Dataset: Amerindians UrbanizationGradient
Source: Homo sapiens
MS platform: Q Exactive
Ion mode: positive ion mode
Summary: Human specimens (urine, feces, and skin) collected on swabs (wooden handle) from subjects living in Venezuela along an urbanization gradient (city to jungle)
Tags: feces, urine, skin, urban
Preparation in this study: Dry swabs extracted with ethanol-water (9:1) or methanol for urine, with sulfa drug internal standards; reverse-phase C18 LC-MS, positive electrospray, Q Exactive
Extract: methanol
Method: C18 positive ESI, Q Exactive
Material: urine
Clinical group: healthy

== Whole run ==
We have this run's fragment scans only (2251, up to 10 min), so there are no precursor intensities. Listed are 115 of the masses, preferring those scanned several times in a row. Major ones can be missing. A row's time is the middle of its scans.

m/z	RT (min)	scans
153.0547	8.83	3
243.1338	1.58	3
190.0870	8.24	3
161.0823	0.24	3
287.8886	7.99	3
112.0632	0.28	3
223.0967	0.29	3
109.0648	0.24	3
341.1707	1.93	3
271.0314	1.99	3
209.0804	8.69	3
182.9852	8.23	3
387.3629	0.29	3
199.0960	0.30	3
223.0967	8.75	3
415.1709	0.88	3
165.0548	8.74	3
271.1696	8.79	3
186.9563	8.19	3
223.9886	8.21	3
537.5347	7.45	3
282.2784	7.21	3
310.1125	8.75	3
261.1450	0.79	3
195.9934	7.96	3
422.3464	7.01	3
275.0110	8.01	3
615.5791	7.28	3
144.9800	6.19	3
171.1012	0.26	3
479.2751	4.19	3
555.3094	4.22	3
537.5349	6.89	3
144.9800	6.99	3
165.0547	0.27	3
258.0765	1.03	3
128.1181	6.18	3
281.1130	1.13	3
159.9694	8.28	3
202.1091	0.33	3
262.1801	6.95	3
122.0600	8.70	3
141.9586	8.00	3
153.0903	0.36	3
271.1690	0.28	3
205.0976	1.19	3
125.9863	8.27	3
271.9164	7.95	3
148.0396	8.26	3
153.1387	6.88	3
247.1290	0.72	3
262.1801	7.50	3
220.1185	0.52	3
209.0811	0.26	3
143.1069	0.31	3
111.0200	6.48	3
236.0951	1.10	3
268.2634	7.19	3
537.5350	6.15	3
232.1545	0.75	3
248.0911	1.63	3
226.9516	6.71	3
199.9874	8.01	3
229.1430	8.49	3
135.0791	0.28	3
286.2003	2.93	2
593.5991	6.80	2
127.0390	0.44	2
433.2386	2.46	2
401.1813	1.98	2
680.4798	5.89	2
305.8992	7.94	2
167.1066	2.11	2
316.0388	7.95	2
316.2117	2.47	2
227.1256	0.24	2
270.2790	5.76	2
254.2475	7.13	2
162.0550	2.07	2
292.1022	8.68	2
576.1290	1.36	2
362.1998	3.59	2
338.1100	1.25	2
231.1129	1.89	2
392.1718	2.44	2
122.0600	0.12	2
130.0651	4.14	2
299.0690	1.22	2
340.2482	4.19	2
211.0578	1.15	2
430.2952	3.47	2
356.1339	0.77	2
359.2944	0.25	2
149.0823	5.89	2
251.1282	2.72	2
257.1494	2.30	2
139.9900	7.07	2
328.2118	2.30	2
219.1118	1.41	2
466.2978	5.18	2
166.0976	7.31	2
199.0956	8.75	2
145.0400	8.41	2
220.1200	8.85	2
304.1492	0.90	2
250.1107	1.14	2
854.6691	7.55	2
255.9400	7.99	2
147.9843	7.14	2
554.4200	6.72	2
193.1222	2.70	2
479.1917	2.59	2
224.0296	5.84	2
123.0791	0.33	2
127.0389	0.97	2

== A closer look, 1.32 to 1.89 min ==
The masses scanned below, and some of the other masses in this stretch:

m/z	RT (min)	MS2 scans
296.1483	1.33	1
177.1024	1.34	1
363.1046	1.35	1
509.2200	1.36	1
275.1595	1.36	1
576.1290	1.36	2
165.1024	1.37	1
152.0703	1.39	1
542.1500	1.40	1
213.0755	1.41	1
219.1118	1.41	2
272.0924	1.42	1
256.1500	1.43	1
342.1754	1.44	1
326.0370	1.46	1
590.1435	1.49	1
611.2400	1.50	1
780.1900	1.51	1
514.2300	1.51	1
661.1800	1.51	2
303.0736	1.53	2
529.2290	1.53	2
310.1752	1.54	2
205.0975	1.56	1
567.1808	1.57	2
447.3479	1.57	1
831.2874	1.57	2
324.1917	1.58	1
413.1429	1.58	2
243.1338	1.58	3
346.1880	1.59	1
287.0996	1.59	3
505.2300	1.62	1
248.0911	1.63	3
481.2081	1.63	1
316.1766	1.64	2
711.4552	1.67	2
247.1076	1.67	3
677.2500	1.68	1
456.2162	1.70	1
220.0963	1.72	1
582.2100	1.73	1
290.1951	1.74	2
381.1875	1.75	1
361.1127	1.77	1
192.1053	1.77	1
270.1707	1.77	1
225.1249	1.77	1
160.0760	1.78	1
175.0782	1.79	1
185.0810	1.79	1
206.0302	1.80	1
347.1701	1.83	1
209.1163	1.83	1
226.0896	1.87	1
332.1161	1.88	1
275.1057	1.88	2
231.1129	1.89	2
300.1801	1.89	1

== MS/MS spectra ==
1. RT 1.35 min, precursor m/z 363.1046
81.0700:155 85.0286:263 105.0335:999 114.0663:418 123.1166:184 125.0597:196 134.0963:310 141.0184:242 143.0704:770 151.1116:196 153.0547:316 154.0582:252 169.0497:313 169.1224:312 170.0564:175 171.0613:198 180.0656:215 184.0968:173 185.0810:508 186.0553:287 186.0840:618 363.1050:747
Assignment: Small ions: 169.1224 C10H17O2+, 153.0547 C8H9O3+, 143.0704 C7H11O3+, 134.0963 C9H12N+, 125.0597 C7H9O2+, 123.1166 C9H15+, 114.0663 C4H8N3O+, 85.0286 C4H5O2+, 81.0700 C6H9+. Tentative formulas, best first: C14H15N6O6+ 0.39.

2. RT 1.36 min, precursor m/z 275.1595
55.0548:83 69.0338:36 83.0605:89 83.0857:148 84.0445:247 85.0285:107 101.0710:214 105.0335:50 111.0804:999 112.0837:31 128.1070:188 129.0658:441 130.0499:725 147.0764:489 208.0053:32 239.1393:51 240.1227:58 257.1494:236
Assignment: Likely formula C12H22N2O5 ([M+H]+, ion C12H23N2O5+). Estimated probability 0.96. Likely class: Carboxylic acids and derivatives.
Peak formulas, by exact mass: 55.0548 C4H7+; 83.0605 C4H7N2+; 83.0857 C6H11+; 84.0445 C4H6NO+; 85.0285 C4H5O2+; 101.0710 C4H9N2O+; 105.0335 C7H5O+; 111.0804 C7H11O+; 128.1070 C7H14NO+; 129.0658 C5H9N2O2+; 130.0499 C5H8NO3+; 147.0764 C5H11N2O3+; 239.1393 C12H19N2O3+ loss of 2 H2O; 240.1227 C12H18NO4+ loss of H2O + NH3; 257.1494 C12H21N2O4+ loss of H2O
Candidates for C12H22N2O5 [M+H]+, with the chance of each: N(2)-(3-hydroxy-3-methylhexanoyl)-glutamine, CCCC(C)(O)CC(=O)NC(CCC(N)=O)C(=O)O 0.06; 5-amino-2-(3-hydroxyheptanoylamino)-5-oxopentanoic acid, CCCCC(O)CC(=O)NC(CCC(N)=O)C(=O)O (in silico) 0.04; none of these 0.90

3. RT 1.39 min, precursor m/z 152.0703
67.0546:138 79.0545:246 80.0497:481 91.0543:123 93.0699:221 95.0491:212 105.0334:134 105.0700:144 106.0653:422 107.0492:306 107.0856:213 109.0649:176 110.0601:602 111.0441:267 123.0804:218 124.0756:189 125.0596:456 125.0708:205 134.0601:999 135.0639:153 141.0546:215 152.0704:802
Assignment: The ion is C8H10NO2+. Estimated probability 0.92.
Peak formulas, by exact mass: 67.0546 C5H7+ loss of C3H3NO2; 79.0545 C6H7+ loss of C2H3NO2; 80.0497 C5H6N+ loss of C3H4O2; 91.0543 C7H7+ loss of CH3NO2; 93.0699 C7H9+ loss of CHNO2; 95.0491 C6H7O+ loss of C2H3NO; 105.0334 C7H5O+ loss of CH5NO; 106.0653 C7H8N+ loss of CH2O2; 107.0492 C7H7O+ loss of CH3NO; 109.0649 C7H9O+ loss of HNCO; 110.0601 C6H8NO+ loss of C2H2O; 111.0441 C6H7O2+ loss of C2H3N; 124.0756 C7H10NO+ loss of CO; 125.0596 C7H9O2+ loss of HCN; 134.0601 C8H8NO+ loss of H2O; 152.0704 C8H10NO2+ (precursor)

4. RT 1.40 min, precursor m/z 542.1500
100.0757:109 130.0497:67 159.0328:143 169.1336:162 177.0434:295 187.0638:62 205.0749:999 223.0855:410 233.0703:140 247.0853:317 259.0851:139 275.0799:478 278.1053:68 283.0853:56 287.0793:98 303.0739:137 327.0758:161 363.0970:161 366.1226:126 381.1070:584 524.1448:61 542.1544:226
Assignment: Small ions: 130.0497 C5H8NO3+, 100.0757 C5H10NO+.

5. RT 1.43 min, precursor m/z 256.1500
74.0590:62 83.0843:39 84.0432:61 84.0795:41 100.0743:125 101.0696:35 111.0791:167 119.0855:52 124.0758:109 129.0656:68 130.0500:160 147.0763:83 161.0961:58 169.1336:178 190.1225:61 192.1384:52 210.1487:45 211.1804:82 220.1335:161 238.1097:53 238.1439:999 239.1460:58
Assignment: Unknown.

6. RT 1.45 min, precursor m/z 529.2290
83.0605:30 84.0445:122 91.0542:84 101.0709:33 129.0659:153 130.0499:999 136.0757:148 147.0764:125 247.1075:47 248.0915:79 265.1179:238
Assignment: The ion is C26H33N4O8+. Estimated probability 1.00. Likely class: Carboxylic acids and derivatives.
Peak formulas, by exact mass: 84.0445 C4H6NO+; 91.0542 C7H7+; 129.0659 C5H9N2O2+; 130.0499 C5H8NO3+; 136.0757 C8H10NO+; 147.0764 C5H11N2O3+; 247.1075 C13H15N2O3+; 248.0915 C13H14NO4+; 265.1179 C13H17N2O4+

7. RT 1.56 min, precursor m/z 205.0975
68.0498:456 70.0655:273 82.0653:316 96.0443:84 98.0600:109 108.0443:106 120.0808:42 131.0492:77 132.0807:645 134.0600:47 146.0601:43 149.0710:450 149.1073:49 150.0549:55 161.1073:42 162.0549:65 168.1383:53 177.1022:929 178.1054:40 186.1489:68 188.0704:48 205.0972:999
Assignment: The ion is C11H13N2O2+. Estimated probability 0.99.
Peak formulas, by exact mass: 68.0498 C4H6N+; 70.0655 C4H8N+; 82.0653 C5H8N+; 96.0443 C5H6NO+; 98.0600 C5H8NO+; 108.0443 C6H6NO+ loss of C5H7NO; 120.0808 C8H10N+ loss of C3H3NO2; 131.0492 C9H7O+ loss of C2H6N2O; 132.0807 C9H10N+ loss of C2H3NO2; 134.0600 C8H8NO+ loss of C3H5NO; 146.0601 C9H8NO+ loss of C2H5NO; 149.0710 C8H9N2O+ loss of C3H4O; 149.1073 C9H13N2+ loss of C2O2; 150.0549 C8H8NO2+ loss of C3H5N; 161.1073 C10H13N2+ loss of CO2; 162.0549 C9H8NO2+ loss of C2H5N; 177.1022 C10H13N2O+ loss of CO; 188.0704 C11H10NO2+ loss of NH3; 205.0972 C11H13N2O2+ (precursor)

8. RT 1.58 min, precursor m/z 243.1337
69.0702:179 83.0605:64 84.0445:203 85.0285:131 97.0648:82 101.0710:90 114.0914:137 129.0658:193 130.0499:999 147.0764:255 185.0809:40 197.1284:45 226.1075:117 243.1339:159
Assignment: Likely formula C11H18N2O4 ([M+H]+, ion C11H19N2O4+). Estimated probability 0.74. Likely class: Carboxylic acids and derivatives.
Peak formulas, by exact mass: 69.0702 C5H9+; 83.0605 C4H7N2+; 84.0445 C4H6NO+; 85.0285 C4H5O2+; 97.0648 C6H9O+; 101.0710 C4H9N2O+; 114.0914 C6H12NO+; 129.0658 C5H9N2O2+; 130.0499 C5H8NO3+; 147.0764 C5H11N2O3+ loss of C6H8O; 185.0809 C9H13O4+ loss of C2H6N2; 197.1284 C10H17N2O2+ loss of CH2O2; 226.1075 C11H16NO4+ loss of NH3; 243.1339 C11H19N2O4+ (precursor)

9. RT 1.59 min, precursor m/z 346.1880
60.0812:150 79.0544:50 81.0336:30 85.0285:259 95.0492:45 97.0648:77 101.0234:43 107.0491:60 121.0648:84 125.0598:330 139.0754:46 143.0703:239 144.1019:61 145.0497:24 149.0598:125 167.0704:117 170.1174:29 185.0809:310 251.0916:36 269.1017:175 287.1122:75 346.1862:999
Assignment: Likely formula C16H27NO7 ([M+H]+, ion C16H28NO7+). Estimated probability 0.97. Likely class: Fatty Acyls.
Peak formulas, by exact mass: 60.0812 C3H10N+; 79.0544 C6H7+; 81.0336 C5H5O+; 85.0285 C4H5O2+; 95.0492 C6H7O+; 97.0648 C6H9O+; 101.0234 C4H5O3+; 107.0491 C7H7O+; 121.0648 C8H9O+; 125.0598 C7H9O2+; 139.0754 C8H11O2+; 143.0703 C7H11O3+; 144.1019 C7H14NO2+; 145.0497 C6H9O4+; 149.0598 C9H9O2+; 167.0704 C9H11O3+; 170.1174 C9H16NO2+; 185.0809 C9H13O4+; 251.0916 C13H15O5+; 269.1017 C13H17O6+; 287.1122 C13H19O7+ loss of C3H9N; 346.1862 C16H28NO7+ (precursor)

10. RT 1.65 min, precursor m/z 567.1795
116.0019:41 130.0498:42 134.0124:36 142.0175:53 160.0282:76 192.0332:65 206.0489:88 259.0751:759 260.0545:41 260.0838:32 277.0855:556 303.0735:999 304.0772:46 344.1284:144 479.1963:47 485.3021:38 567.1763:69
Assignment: Tentative formulas, best first: C18H36N2O16P+ 0.20.

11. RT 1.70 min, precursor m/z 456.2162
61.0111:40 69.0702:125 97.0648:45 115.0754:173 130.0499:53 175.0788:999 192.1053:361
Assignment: Tentative formulas, best first: C21H34N3O6S+ 0.68. The first would be C21H33N3O6S as [M+H]+. If C21H34N3O6S+: assigned ions: 192.1053 C8H18NO2S+, 175.0788 C8H15O2S+, 130.0499 C5H8NO3+, 115.0754 C6H11O2+, 97.0648 C6H9O+, 69.0702 C5H9+.

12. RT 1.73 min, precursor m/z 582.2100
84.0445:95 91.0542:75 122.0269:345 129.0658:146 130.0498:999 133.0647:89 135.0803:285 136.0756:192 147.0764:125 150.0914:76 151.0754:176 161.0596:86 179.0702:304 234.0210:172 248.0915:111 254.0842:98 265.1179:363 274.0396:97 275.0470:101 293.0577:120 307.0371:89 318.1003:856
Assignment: Small ions: 150.0914 C9H12NO+, 147.0764 C5H11N2O3+, 130.0498 C5H8NO3+, 129.0658 C5H9N2O2+, 91.0542 C7H7+, 84.0445 C4H6NO+.

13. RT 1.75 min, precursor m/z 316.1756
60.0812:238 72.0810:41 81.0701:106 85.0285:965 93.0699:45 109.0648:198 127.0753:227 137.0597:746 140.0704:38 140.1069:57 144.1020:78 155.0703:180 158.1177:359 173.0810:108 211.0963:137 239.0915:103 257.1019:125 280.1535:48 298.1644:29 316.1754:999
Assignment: Lipid: CAR 8:2;O2 (C15H25NO6, [M+H]+). The places of the oxygens and of any double bond are not determined.
Peak formulas, by exact mass: 60.0812 C3H10N+; 72.0810 C4H10N+; 81.0701 C6H9+; 85.0285 C4H5O2+; 93.0699 C7H9+; 109.0648 C7H9O+; 127.0753 C7H11O2+; 137.0597 C8H9O2+; 140.1069 C8H14NO+; 144.1020 C7H14NO2+; 155.0703 C8H11O3+; 158.1177 C8H16NO2+; 173.0810 C8H13O4+; 211.0963 C11H15O4+; 239.0915 C12H15O5+; 257.1019 C12H17O6+ loss of C3H9N; 280.1535 C15H22NO4+ loss of 2 H2O; 316.1754 C15H26NO6+ (precursor)

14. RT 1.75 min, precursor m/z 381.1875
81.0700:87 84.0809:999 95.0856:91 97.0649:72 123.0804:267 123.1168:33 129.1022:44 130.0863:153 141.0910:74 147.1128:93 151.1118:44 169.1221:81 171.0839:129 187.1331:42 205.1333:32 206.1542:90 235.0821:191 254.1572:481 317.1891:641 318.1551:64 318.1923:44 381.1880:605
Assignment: Tentative formulas, best first: C16H33N2O4S2+ 0.58. The first would be C16H32N2O4S2 as [M+H]+. If C16H33N2O4S2+: assigned product ions: 318.1551 C15H28NO2S2+, 317.1891 C15H29N2O3S+, 254.1572 C14H24NOS+, 235.0821 C10H19O2S2+, 206.1542 C13H20NO+, 187.1331 C10H19O3+, 171.0839 C9H15OS+, 169.1221 C10H17O2+, 151.1118 C10H15O+, 147.1128 C6H15N2O2+, 141.0910 C8H13O2+, 130.0863 C6H12NO2+, 129.1022 C6H13N2O+, 123.0804 C8H11O+, 97.0649 C6H9O+, 95.0856 C7H11+, 84.0809 C5H10N+, 81.0700 C6H9+.

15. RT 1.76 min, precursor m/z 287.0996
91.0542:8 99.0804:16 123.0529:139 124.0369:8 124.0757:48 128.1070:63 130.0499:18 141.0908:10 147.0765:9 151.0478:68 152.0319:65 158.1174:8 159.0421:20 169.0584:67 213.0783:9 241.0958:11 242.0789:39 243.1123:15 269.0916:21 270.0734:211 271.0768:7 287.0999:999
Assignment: C13H16N2O4, seen as [M+Na]+; assigned to Phenylacetylglutamine, NC(=O)CCC(NC(=O)Cc1ccccc1)C(=O)O. Estimated probability 0.92. Likely class: Carboxylic acids and derivatives.
Peak formulas, by exact mass: 99.0804 C6H11O+; 123.0529 C4H8N2NaO+; 124.0369 C4H7NNaO2+; 124.0757 C7H10NO+; 128.1070 C7H14NO+; 130.0499 C5H8NO3+ (*C(CCC(N)=O)C(=O)O); 141.0908 C8H13O2+; 147.0765 C5H11N2O3+ (*NC(CCC(N)=O)C(=O)O); 151.0478 C5H8N2NaO2+; 152.0319 C5H7NNaO3+; 159.0421 C8H8NaO2+; 169.0584 C5H10N2NaO3+; 241.0958 C12H14N2NaO2+ loss of CH2O2; 242.0789 C12H13NNaO3+ loss of CH3NO; 270.0734 C13H13NNaO4+ loss of NH3; 287.0999 C13H16N2NaO4+ (precursor)
Candidates for C13H16N2O4 [M+Na]+, with the chance of each: Phenylacetylglutamine, NC(=O)CCC(NC(=O)Cc1ccccc1)C(=O)O 0.92; none of these 0.08

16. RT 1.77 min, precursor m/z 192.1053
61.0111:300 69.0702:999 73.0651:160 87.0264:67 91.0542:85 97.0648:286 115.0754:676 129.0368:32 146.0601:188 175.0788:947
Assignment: The ion is C8H18NO2S+. Estimated probability 1.00.
Peak formulas, by exact mass: 61.0111 C2H5S+; 69.0702 C5H9+; 73.0651 C4H9O+; 87.0264 C4H7S+; 91.0542 C7H7+; 97.0648 C6H9O+; 115.0754 C6H11O2+ loss of C2H7NS; 175.0788 C8H15O2S+ loss of NH3

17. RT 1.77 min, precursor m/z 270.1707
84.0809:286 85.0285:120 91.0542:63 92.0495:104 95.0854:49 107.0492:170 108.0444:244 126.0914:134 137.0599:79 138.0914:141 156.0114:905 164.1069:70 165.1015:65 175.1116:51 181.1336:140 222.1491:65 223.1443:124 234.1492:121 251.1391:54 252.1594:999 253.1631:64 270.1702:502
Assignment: Ion formula probably C14H24NO4+. Estimated probability 0.57.
Peak formulas, by exact mass: 84.0809 C5H10N+; 85.0285 C4H5O2+; 91.0542 C7H7+; 92.0495 C6H6N+; 95.0854 C7H11+; 107.0492 C7H7O+; 108.0444 C6H6NO+; 126.0914 C7H12NO+; 137.0599 C8H9O2+; 138.0914 C8H12NO+; 164.1069 C10H14NO+; 175.1116 C12H15O+; 222.1491 C13H20NO2+ loss of CH4O2; 234.1492 C14H20NO2+ loss of 2 H2O; 252.1594 C14H22NO3+ loss of H2O; 270.1702 C14H24NO4+ (precursor)

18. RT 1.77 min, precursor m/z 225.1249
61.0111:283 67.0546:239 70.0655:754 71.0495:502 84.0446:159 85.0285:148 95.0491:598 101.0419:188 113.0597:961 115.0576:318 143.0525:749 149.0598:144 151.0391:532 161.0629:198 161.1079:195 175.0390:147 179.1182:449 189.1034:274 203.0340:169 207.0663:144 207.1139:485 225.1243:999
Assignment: Losses from the precursor: H2O to 207.1139, 2 H2O to 189.1034. Small ions: 161.1079 C10H13N2+, 113.0597 C6H9O2+, 95.0491 C6H7O+, 85.0285 C4H5O2+, 84.0446 C4H6NO+, 71.0495 C4H7O+, 70.0655 C4H8N+, 67.0546 C5H7+. Commonly read as 84.0446 (glutamate or glutamine fragment), 70.0655 (proline immonium), though other structures fit.

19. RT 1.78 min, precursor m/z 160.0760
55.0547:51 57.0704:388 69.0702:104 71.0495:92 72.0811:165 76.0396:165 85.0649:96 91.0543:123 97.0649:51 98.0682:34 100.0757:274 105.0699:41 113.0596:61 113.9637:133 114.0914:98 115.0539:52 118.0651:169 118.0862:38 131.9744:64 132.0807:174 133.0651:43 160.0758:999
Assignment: Likely formula C10H9NO ([M+H]+, ion C10H10NO+).

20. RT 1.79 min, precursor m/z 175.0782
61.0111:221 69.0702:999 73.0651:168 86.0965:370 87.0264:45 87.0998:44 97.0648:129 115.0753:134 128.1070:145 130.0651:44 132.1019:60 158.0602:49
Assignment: Small ions: 115.0753 C6H11O2+, 97.0648 C6H9O+, 73.0651 C4H9O+, 69.0702 C5H9+.

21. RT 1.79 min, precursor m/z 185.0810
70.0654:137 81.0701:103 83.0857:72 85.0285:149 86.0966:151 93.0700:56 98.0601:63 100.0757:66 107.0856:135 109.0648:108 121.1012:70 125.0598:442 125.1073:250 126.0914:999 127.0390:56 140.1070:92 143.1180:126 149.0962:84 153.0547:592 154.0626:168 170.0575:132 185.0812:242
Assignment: Losses from the precursor: CH4O to 153.0547, C2H4O2 to 125.0598. Small ions: 153.0547 C8H9O3+, 127.0390 C6H7O3+, 125.0598 C7H9O2+, 109.0648 C7H9O+, 107.0856 C8H11+, 93.0700 C7H9+, 85.0285 C4H5O2+, 83.0857 C6H11+, 81.0701 C6H9+.

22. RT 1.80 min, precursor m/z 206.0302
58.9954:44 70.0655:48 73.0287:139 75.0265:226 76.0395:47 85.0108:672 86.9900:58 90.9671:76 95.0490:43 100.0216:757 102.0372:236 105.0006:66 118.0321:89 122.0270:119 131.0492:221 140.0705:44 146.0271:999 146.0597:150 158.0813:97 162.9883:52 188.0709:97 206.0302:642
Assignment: Likely formula C7H11NO2S2 ([M+H]+, ion C7H12NO2S2+). Estimated probability 0.81.
Peak formulas, by exact mass: 58.9954 C2H3S+; 70.0655 C4H8N+; 73.0287 C3H5O2+; 75.0265 C3H7S+; 76.0395 C2H6NO2+; 85.0108 C4H5S+; 86.9900 C3H3OS+; 90.9671 C2H3S2+; 95.0490 C6H7O+; 100.0216 C4H6NS+; 102.0372 C4H8NS+; 105.0006 C3H5O2S+; 118.0321 C4H8NOS+ loss of C3H4OS; 122.0270 C3H8NO2S+ loss of C4H4S; 140.0705 C7H10NO2+ loss of H2S2; 146.0271 C5H8NO2S+ loss of C2H4S; 162.9883 C5H7O2S2+ loss of C2H5N; 206.0302 C7H12NO2S2+ (precursor)

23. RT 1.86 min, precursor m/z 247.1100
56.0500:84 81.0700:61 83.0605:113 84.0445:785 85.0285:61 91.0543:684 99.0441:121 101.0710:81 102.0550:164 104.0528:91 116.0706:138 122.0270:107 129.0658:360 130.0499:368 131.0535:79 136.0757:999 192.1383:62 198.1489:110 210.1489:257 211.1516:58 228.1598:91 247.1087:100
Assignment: Likely formula C13H14N2O3 ([M+H]+, ion C13H15N2O3+). Estimated probability 0.88.
Peak formulas, by exact mass: 56.0500 C3H6N+; 81.0700 C6H9+; 83.0605 C4H7N2+; 84.0445 C4H6NO+; 85.0285 C4H5O2+; 91.0543 C7H7+; 99.0441 C5H7O2+; 101.0710 C4H9N2O+; 102.0550 C4H8NO2+; 116.0706 C5H10NO2+; 129.0658 C5H9N2O2+; 130.0499 C5H8NO3+; 136.0757 C8H10NO+; 247.1087 C13H15N2O3+ (precursor)
Candidates, with the chance of each: Phenylacetylglutamine, NC(=O)CCC(NC(=O)Cc1ccccc1)C(=O)O as [M+H-H2O]+ 0.08; Antineoplaston A10, O=C1CCC(NC(=O)Cc2ccccc2)C(=O)N1 as [M+H]+ 0.05; none of these 0.87

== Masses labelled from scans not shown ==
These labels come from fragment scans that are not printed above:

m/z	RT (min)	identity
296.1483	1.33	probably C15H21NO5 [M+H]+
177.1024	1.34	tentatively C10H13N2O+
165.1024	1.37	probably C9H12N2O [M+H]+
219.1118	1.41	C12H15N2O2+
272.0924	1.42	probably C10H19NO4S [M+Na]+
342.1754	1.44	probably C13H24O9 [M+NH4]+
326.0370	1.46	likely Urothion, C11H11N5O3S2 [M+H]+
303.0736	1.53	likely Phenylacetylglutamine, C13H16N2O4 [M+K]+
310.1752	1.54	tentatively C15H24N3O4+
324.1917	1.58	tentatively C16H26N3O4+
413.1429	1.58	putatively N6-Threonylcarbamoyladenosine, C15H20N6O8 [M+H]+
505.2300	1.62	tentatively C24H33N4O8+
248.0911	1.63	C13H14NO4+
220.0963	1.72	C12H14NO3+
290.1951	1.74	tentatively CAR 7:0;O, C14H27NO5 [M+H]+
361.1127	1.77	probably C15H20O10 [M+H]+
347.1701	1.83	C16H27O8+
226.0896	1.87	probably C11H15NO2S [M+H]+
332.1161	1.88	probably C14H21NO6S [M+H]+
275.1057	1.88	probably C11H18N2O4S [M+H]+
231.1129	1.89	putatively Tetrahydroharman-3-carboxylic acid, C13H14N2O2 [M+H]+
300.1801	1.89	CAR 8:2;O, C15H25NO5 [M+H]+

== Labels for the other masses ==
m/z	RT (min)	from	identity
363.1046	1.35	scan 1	unlabelled
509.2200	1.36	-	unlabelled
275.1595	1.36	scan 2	probably C12H22N2O5 [M+H]+
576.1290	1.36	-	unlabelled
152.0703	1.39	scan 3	C8H10NO2+
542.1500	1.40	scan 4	unlabelled
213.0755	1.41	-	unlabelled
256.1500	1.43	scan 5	unlabelled
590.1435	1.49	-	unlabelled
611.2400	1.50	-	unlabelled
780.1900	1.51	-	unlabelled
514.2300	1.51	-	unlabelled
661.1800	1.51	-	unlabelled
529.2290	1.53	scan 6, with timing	probably [2M+H]+ of the molecule that gives 303.0736 (likely Phenylacetylglutamine)
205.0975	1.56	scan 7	C11H13N2O2+
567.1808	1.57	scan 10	unlabelled
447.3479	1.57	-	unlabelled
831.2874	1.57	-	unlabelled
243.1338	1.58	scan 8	probably C11H18N2O4 [M+H]+
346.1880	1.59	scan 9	probably C16H27NO7 [M+H]+
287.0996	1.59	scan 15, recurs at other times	Phenylacetylglutamine, C13H16N2O4 [M+Na]+ (perhaps background, or a peak's tail)
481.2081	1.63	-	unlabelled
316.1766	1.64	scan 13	CAR 8:2;O2, C15H25NO6 [M+H]+
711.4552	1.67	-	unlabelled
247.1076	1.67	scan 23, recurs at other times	probably C13H14N2O3 [M+H]+ (perhaps background, or a peak's tail)
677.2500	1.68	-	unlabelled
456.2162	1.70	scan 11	unlabelled
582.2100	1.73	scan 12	unlabelled
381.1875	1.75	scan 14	unlabelled
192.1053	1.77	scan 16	C8H18NO2S+
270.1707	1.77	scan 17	tentatively C14H24NO4+
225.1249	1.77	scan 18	unlabelled
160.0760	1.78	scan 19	probably C10H9NO [M+H]+
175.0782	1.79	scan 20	unlabelled
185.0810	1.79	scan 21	unlabelled
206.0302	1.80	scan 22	probably C7H11NO2S2 [M+H]+
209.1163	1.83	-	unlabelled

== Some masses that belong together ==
- At 1.53 min, 2 masses probably come from one molecule, likely Phenylacetylglutamine (C13H16N2O4): 303.0736 [M+K]+ and 529.2290 [2M+H]+.